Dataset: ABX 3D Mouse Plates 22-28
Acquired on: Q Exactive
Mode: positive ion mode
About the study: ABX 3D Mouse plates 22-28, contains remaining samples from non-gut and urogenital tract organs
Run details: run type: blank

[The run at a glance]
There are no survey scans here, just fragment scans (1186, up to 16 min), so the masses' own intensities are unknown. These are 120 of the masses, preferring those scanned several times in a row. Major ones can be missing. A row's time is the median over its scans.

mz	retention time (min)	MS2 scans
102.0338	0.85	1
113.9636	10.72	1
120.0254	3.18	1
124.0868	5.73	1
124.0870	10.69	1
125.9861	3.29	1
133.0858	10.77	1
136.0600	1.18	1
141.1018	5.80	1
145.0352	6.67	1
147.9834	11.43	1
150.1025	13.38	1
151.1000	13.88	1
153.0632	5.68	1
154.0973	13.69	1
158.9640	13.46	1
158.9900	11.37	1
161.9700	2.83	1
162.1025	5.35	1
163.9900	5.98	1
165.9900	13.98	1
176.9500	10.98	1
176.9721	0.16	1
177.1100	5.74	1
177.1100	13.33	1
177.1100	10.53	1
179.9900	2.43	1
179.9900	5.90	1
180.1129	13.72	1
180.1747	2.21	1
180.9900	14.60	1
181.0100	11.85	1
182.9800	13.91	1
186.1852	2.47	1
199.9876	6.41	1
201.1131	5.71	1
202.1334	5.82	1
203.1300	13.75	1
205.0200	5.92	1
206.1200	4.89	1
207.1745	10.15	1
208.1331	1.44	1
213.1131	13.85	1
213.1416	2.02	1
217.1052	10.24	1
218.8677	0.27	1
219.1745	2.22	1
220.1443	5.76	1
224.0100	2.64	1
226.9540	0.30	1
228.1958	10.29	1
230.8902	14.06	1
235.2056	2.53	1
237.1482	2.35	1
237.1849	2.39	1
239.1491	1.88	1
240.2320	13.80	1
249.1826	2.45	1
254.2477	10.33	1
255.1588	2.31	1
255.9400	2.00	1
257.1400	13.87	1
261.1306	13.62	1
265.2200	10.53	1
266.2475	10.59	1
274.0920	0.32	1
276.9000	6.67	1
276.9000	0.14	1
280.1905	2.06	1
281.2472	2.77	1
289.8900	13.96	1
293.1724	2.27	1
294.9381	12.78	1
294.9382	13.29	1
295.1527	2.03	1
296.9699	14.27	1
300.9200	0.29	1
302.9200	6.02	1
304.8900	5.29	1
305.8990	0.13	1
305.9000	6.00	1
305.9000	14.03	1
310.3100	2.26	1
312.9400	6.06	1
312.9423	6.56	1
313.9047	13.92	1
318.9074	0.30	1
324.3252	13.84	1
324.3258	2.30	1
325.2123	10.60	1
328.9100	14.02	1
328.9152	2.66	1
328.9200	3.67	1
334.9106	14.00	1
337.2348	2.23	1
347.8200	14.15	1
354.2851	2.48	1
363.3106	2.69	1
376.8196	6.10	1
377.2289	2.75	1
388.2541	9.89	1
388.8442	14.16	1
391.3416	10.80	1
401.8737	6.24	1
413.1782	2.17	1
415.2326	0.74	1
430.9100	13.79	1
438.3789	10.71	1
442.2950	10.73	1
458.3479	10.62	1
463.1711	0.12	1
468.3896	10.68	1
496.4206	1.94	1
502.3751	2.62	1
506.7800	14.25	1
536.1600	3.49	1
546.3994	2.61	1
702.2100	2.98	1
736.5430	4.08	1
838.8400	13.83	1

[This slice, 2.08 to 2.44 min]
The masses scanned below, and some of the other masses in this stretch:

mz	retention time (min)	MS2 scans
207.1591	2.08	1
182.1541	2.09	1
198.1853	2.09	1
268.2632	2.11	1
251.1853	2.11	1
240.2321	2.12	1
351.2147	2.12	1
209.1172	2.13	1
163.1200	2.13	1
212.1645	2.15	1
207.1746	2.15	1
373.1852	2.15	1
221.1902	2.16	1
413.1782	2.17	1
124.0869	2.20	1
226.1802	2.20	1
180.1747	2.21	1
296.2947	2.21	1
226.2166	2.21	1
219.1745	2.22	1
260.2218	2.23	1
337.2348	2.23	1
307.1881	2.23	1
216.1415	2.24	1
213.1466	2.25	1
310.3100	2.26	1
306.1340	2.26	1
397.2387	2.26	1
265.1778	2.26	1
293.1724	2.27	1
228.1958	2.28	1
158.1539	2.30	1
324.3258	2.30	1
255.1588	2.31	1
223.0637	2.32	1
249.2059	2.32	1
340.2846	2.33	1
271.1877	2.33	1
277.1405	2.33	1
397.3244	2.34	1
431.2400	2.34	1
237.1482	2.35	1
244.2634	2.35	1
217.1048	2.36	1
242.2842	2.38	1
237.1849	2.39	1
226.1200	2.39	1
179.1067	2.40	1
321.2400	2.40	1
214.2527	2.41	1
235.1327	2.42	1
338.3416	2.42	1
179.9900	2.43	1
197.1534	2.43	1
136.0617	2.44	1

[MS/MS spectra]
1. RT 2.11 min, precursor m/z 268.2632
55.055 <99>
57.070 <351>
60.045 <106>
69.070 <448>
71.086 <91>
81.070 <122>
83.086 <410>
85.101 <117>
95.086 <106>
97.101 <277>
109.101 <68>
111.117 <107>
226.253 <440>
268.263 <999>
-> Ion formula C17H34NO+; adduct and structure open. (p = 1.00).
Assigned peaks: m/z 55.055 C4H7+ | m/z 57.070 C4H9+ | m/z 60.045 C2H6NO+ | m/z 69.070 C5H9+ (C12H25NO lost) | m/z 71.086 C5H11+ (C12H23NO lost) | m/z 81.070 C6H9+ (C11H25NO lost) | m/z 83.086 C6H11+ (C11H23NO lost) | m/z 85.101 C6H13+ (C11H21NO lost) | m/z 95.086 C7H11+ (C10H23NO lost) | m/z 97.101 C7H13+ (C10H21NO lost) | m/z 109.101 C8H13+ (C9H21NO lost) | m/z 111.117 C8H15+ (C9H19NO lost) | m/z 226.253 C15H32N+ (C2H2O lost) | m/z 268.263 C17H34NO+ (precursor)

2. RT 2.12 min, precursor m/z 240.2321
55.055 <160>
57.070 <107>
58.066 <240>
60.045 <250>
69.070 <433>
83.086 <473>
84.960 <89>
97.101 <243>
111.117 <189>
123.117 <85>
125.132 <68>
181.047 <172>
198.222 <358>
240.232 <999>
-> Ion formula C15H30NO+; adduct and structure open. (p = 1.00).
Assigned peaks: m/z 55.055 C4H7+ (C11H23NO lost) | m/z 57.070 C4H9+ (C11H21NO lost) | m/z 58.066 C3H8N+ (C12H22O lost) | m/z 60.045 C2H6NO+ (C13H24 lost) | m/z 69.070 C5H9+ (C10H21NO lost) | m/z 83.086 C6H11+ (C9H19NO lost) | m/z 97.101 C7H13+ (C8H17NO lost) | m/z 111.117 C8H15+ (C7H15NO lost) | m/z 123.117 C9H15+ (C6H15NO lost) | m/z 125.132 C9H17+ (C6H13NO lost) | m/z 198.222 C13H28N+ (C2H2O lost) | m/z 240.232 C15H30NO+ (precursor)

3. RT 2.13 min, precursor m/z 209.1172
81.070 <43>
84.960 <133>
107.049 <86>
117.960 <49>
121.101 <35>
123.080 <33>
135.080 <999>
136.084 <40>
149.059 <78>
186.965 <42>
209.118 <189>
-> Ion formula C12H17O3+; adduct and structure open. (p = 0.99).
Assigned peaks: m/z 81.070 C6H9+ (C6H8O3 lost) | m/z 107.049 C7H7O+ (C5H10O2 lost) | m/z 135.080 C9H11O+ (C3H6O2 lost) | m/z 149.059 C9H9O2+ (C3H8O lost) | m/z 209.118 C12H17O3+ (precursor)

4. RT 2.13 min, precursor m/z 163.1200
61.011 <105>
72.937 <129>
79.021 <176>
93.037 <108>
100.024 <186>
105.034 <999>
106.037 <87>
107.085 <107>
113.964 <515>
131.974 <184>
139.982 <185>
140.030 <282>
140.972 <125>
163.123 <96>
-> Unassigned.

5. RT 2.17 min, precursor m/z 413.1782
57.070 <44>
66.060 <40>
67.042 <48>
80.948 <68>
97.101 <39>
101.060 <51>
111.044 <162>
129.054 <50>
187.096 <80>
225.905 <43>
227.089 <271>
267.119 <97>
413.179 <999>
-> Likely formula C18H30O9 ([M+Na]+, ion C18H30NaO9+). This scan alone may not settle the call. (p = 0.91).
Assigned peaks: m/z 57.070 C4H9+ | m/z 97.101 C7H13+ | m/z 101.060 C5H9O2+ | m/z 111.044 C6H7O2+ | m/z 129.054 C6H9O3+ | m/z 187.096 C9H15O4+ | m/z 227.089 C9H16NaO5+ (C9H14O4 lost) | m/z 413.179 C18H30NaO9+ (precursor)

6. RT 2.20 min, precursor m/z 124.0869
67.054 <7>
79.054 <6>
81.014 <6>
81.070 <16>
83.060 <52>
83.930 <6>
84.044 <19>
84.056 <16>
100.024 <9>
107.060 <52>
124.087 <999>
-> Ion formula C6H10N3+; adduct and structure open. (p = 1.00).
Assigned peaks: m/z 67.054 C5H7+ (CH3N3 lost) | m/z 83.060 C4H7N2+ (C2H3N lost) | m/z 84.056 C3H6N3+ (C3H4 lost) | m/z 107.060 C6H7N2+ (NH3 lost) | m/z 124.087 C6H10N3+ (precursor)

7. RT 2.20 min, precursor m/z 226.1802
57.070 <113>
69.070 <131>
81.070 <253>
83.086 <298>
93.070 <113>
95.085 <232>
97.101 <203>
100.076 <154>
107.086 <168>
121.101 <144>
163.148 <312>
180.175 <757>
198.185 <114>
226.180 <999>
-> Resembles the [M+H-H2O]+ spectrum of FA 13:1;O2 (m/z 227.1642); the precursor differs by +HN -O. That gives C13H24NO2+. Reads as O replaced by NH (such as acid to amide). Treat the relationship as a lead only.
Assigned peaks: m/z 57.070 C4H9+ (C9H15NO2 lost) | m/z 69.070 C5H9+ (C8H15NO2 lost) | m/z 81.070 C6H9+ (C7H15NO2 lost) | m/z 83.086 C6H11+ (C7H13NO2 lost) | m/z 93.070 C7H9+ (C6H15NO2 lost) | m/z 95.085 C7H11+ (C6H13NO2 lost) | m/z 97.101 C7H13+ (C6H11NO2 lost) | m/z 100.076 C5H10NO+ (C8H14O lost) | m/z 107.086 C8H11+ (C5H13NO2 lost) | m/z 121.101 C9H13+ (C4H11NO2 lost) | m/z 163.148 C12H19+ (CH5NO2 lost) | m/z 180.175 C12H22N+ (CH2O2 lost) | m/z 226.180 C13H24NO2+ (precursor)

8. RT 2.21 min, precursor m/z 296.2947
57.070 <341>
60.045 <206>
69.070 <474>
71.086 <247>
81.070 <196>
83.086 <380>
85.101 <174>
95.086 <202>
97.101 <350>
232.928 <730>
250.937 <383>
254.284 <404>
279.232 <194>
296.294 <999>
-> Tentative composition C19H38NO+. The call may need more than this one scan. (p = 0.70).
Assigned peaks: m/z 57.070 C4H9+ | m/z 60.045 C2H6NO+ | m/z 69.070 C5H9+ | m/z 71.086 C5H11+ | m/z 81.070 C6H9+ | m/z 83.086 C6H11+ | m/z 85.101 C6H13+ | m/z 95.086 C7H11+ | m/z 97.101 C7H13+ (C12H25NO lost) | m/z 254.284 C17H36N+ (C2H2O lost) | m/z 296.294 C19H38NO+ (precursor)

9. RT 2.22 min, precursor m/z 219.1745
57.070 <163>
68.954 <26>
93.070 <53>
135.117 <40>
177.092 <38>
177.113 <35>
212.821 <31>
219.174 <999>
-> Ion formula C15H23O+; adduct and structure open. (p = 0.98).
Assigned peaks: m/z 57.070 C4H9+ (C11H14O lost) | m/z 93.070 C7H9+ (C8H14O lost) | m/z 135.117 C10H15+ (C5H8O lost) | m/z 219.174 C15H23O+ (precursor)

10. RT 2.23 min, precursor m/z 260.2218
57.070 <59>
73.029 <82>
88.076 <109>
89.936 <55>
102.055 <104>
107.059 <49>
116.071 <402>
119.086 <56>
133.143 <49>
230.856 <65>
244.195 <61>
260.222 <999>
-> Likely formula C14H29NO3 ([M+H]+, ion C14H30NO3+). (p = 0.82).
Structure candidates for C14H26O3 [M+NH4]+, most likely first: 13% 3-oxotetradecanoic acid, CCCCCCCCCCCC(=O)CC(=O)O | 87% something else
Assigned peaks: m/z 57.070 C4H9+ | m/z 73.029 C3H5O2+ (C11H25NO lost) | m/z 88.076 C4H10NO+ (C10H20O2 lost) | m/z 102.055 C4H8NO2+ (C10H22O lost) | m/z 116.071 C5H10NO2+ (C9H20O lost) | m/z 119.086 C9H11+ | m/z 260.222 C14H30NO3+ (precursor)

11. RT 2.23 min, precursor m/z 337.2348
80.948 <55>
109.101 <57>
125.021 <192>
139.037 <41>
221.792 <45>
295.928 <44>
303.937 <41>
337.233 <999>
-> Tentative composition C18H34NaO4+. (p = 0.70).
Structure candidates for C18H34O4 [M+Na]+, most likely first: 12% 17-methoxy-17-oxoheptadecanoic acid, COC(=O)CCCCCCCCCCCCCCCC(=O)O | 4% Octadecanedioic acid, O=C(O)CCCCCCCCCCCCCCCCC(=O)O | 4% 18-hydroxy-(9,10)-epoxy-octadecanoate, O=C(O)CCCCCCCC1OC1CCCCCCCCO | 80% something else
Assigned peaks: m/z 109.101 C8H13+ | m/z 125.021 C4H6NaO3+ | m/z 139.037 C5H8NaO3+ (C13H26O lost) | m/z 337.233 C18H34NaO4+ (precursor)

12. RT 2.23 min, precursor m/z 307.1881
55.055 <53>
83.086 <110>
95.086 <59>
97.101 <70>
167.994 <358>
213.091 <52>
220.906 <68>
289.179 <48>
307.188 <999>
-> Losses from the precursor: H2O to 289.179.

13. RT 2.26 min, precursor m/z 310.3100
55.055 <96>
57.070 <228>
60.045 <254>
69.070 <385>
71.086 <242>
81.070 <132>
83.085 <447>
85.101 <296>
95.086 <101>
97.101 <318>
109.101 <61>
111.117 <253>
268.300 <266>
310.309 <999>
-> Ion formula C20H40NO+; adduct and structure open. (p = 1.00).
Assigned peaks: m/z 55.055 C4H7+ | m/z 57.070 C4H9+ | m/z 60.045 C2H6NO+ | m/z 69.070 C5H9+ | m/z 71.086 C5H11+ | m/z 81.070 C6H9+ | m/z 83.085 C6H11+ | m/z 85.101 C6H13+ | m/z 95.086 C7H11+ | m/z 97.101 C7H13+ | m/z 109.101 C8H13+ | m/z 111.117 C8H15+ (C12H25NO lost) | m/z 268.300 C18H38N+ (C2H2O lost) | m/z 310.309 C20H40NO+ (precursor)

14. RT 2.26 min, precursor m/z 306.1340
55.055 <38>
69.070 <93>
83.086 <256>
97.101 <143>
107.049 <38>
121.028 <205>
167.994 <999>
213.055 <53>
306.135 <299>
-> Unassigned.

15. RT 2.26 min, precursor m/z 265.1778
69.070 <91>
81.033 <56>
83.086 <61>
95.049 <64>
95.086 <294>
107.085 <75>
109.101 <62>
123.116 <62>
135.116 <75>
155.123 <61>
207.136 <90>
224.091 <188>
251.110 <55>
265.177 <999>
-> Tentative composition C14H26NaO3+. This ion alone may not settle the call. (p = 0.83).
Assigned peaks: m/z 69.070 C5H9+ (C9H17NaO3 lost) | m/z 81.033 C5H5O+ | m/z 83.086 C6H11+ (C8H15NaO3 lost) | m/z 95.049 C6H7O+ | m/z 95.086 C7H11+ (C7H15NaO3 lost) | m/z 107.085 C8H11+ | m/z 109.101 C8H13+ (C6H13NaO3 lost) | m/z 123.116 C9H15+ (C5H11NaO3 lost) | m/z 135.116 C10H15+ | m/z 207.136 C11H20NaO2+ (C3H6O lost) | m/z 265.177 C14H26NaO3+ (precursor)

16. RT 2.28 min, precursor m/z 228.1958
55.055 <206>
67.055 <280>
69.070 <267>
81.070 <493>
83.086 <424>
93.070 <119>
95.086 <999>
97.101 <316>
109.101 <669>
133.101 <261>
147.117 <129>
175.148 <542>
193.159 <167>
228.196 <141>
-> Ion formula C13H26NO2+; adduct and structure open. (p = 1.00). Likely class: Fatty Acyls.
Assigned peaks: m/z 55.055 C4H7+ (C9H19NO2 lost) | m/z 67.055 C5H7+ (C8H19NO2 lost) | m/z 69.070 C5H9+ (C8H17NO2 lost) | m/z 81.070 C6H9+ (C7H17NO2 lost) | m/z 83.086 C6H11+ (C7H15NO2 lost) | m/z 93.070 C7H9+ | m/z 95.086 C7H11+ (C6H15NO2 lost) | m/z 97.101 C7H13+ (C6H13NO2 lost) | m/z 109.101 C8H13+ (C5H13NO2 lost) | m/z 133.101 C10H13+ | m/z 147.117 C11H15+ | m/z 175.148 C13H19+ (2 H2O + NH3 lost) | m/z 193.159 C13H21O+ (H2O + NH3 lost) | m/z 228.196 C13H26NO2+ (precursor)

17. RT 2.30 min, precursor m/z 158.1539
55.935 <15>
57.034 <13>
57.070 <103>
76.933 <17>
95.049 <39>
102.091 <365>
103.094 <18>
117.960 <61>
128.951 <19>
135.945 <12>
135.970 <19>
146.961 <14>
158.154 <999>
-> Likely formula C9H19NO ([M+H]+, ion C9H20NO+). (p = 0.91).
Assigned peaks: m/z 57.070 C4H9+ (C5H11NO lost) | m/z 102.091 C5H12NO+ (C4H8 lost) | m/z 158.154 C9H20NO+ (precursor)

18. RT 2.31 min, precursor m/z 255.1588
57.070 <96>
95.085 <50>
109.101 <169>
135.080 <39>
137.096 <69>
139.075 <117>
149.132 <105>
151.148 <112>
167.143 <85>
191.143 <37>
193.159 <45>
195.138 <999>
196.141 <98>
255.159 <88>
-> Ion formula C14H23O4+; adduct and structure open. (p = 0.99).
Assigned peaks: m/z 57.070 C4H9+ (C10H14O4 lost) | m/z 95.085 C7H11+ (C7H12O4 lost) | m/z 109.101 C8H13+ (C6H10O4 lost) | m/z 137.096 C9H13O+ (C5H10O3 lost) | m/z 139.075 C8H11O2+ (C6H12O2 lost) | m/z 149.132 C11H17+ (C3H6O4 lost) | m/z 151.148 C11H19+ (C3H4O4 lost) | m/z 167.143 C11H19O+ (C3H4O3 lost) | m/z 193.159 C13H21O+ (CH2O3 lost) | m/z 195.138 C12H19O2+ (C2H4O2 lost) | m/z 255.159 C14H23O4+ (precursor)

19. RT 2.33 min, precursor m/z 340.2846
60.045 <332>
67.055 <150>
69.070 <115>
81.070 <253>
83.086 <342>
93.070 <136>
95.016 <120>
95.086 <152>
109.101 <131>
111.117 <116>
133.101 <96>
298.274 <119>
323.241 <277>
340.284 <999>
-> Ion formula C20H38NO3+; adduct and structure open. (p = 1.00).
Assigned peaks: m/z 60.045 C2H6NO+ | m/z 67.055 C5H7+ | m/z 69.070 C5H9+ | m/z 81.070 C6H9+ | m/z 83.086 C6H11+ | m/z 93.070 C7H9+ | m/z 95.086 C7H11+ | m/z 109.101 C8H13+ | m/z 111.117 C8H15+ | m/z 133.101 C10H13+ | m/z 298.274 C18H36NO2+ (C2H2O lost) | m/z 340.284 C20H38NO3+ (precursor)

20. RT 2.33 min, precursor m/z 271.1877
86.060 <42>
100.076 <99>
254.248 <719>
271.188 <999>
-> Ion formula C13H28NaO4+; adduct and structure open. This ion alone may not settle the call.

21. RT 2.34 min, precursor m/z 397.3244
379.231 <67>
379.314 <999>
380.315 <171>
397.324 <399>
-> Losses from the precursor: H2O to 379.314. Formula candidates: C23H45N2OS+ 0.22.

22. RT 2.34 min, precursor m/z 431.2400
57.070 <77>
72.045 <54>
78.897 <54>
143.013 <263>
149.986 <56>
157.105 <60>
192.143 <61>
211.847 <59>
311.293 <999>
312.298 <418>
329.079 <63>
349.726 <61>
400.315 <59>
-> Not annotated.

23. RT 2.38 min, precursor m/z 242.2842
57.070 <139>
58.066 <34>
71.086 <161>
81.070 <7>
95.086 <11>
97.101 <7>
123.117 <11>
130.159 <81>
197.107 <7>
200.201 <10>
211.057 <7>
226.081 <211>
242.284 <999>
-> Ion formula C16H36N+; adduct and structure open. (p = 1.00).
Assigned peaks: m/z 57.070 C4H9+ (C12H27N lost) | m/z 58.066 C3H8N+ (C13H28 lost) | m/z 71.086 C5H11+ (C11H25N lost) | m/z 130.159 C8H20N+ (C8H16 lost) | m/z 242.284 C16H36N+ (precursor)

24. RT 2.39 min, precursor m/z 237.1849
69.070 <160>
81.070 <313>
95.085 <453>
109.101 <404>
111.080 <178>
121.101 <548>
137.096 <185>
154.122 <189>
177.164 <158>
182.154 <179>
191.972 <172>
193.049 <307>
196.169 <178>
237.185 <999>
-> Likely formula C15H24O2 ([M+H]+, ion C15H25O2+). (p = 0.72).
Assigned peaks: m/z 69.070 C5H9+ (C10H16O2 lost) | m/z 81.070 C6H9+ (C9H16O2 lost) | m/z 95.085 C7H11+ (C8H14O2 lost) | m/z 109.101 C8H13+ (C7H12O2 lost) | m/z 111.080 C7H11O+ (C8H14O lost) | m/z 121.101 C9H13+ (C6H12O2 lost) | m/z 137.096 C9H13O+ (C6H12O lost) | m/z 177.164 C13H21+ (C2H4O2 lost) | m/z 237.185 C15H25O2+ (precursor)

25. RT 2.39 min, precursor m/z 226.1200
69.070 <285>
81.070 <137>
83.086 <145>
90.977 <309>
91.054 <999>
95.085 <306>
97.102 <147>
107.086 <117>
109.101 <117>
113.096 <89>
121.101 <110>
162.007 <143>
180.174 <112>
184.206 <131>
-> Unknown.

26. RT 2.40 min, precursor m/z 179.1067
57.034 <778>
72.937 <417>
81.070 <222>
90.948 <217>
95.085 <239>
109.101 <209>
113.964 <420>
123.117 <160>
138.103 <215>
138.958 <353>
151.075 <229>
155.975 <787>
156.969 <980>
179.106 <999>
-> Likely formula C11H14O2 ([M+H]+, ion C11H15O2+).

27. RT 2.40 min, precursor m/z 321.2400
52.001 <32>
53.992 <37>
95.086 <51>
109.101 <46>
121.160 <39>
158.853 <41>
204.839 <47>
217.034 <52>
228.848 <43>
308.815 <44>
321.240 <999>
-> Likely siloxane background ion. This scan alone may not settle the call. (p = 0.93)

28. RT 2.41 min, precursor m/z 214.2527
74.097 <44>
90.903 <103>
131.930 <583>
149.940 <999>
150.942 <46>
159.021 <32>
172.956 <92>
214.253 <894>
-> Tentative composition C14H32N+. Some main peaks are unassigned, so the spectrum may be mixed.

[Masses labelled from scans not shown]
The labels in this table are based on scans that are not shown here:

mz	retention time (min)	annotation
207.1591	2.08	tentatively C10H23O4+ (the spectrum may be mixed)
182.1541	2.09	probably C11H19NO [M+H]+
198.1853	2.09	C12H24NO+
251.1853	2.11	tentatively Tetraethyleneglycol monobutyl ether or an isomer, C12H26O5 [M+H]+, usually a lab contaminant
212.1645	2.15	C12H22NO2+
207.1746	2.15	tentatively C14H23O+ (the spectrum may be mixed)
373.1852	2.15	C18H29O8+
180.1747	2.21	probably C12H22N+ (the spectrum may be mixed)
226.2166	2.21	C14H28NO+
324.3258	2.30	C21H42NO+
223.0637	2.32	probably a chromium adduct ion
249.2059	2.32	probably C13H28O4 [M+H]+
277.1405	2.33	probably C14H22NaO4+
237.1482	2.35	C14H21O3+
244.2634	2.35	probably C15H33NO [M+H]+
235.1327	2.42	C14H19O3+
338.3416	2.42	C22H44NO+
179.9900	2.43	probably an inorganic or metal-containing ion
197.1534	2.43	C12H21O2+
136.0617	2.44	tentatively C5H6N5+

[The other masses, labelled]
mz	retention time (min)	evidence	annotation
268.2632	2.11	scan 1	C17H34NO+
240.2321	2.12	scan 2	C15H30NO+
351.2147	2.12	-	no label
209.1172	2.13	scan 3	C12H17O3+
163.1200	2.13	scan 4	no label
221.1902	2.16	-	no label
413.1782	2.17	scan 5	probably C18H30O9 [M+Na]+
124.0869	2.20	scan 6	C6H10N3+
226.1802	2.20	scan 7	C13H24NO2+
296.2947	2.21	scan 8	tentatively C19H38NO+
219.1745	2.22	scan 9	C15H23O+
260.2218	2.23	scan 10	probably C14H29NO3 [M+H]+
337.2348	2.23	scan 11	tentatively C18H34NaO4+
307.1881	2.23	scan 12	no label
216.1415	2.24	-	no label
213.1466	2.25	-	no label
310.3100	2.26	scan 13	C20H40NO+
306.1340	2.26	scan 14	no label
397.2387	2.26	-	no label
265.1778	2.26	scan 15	tentatively C14H26NaO3+
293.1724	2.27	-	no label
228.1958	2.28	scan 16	C13H26NO2+
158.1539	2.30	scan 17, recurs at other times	probably C9H19NO [M+H]+ (perhaps background, or a peak's tail)
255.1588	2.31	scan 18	C14H23O4+
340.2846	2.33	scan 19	C20H38NO3+
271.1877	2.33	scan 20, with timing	probably [M+Na]+ of the molecule that gives 249.2059 (C13H28O4)
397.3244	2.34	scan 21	no label
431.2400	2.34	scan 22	no label
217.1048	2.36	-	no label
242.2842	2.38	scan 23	C16H36N+
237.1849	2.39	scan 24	probably C15H24O2 [M+H]+
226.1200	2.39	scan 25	no label
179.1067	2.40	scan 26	probably C11H14O2 [M+H]+
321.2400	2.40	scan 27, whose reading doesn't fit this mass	no label
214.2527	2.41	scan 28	tentatively C14H32N+ (the spectrum may be mixed)

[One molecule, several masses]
- At 2.32 min, 2 masses probably come from one molecule, C13H28O4: 249.2059 [M+H]+ and 271.1877 [M+Na]+.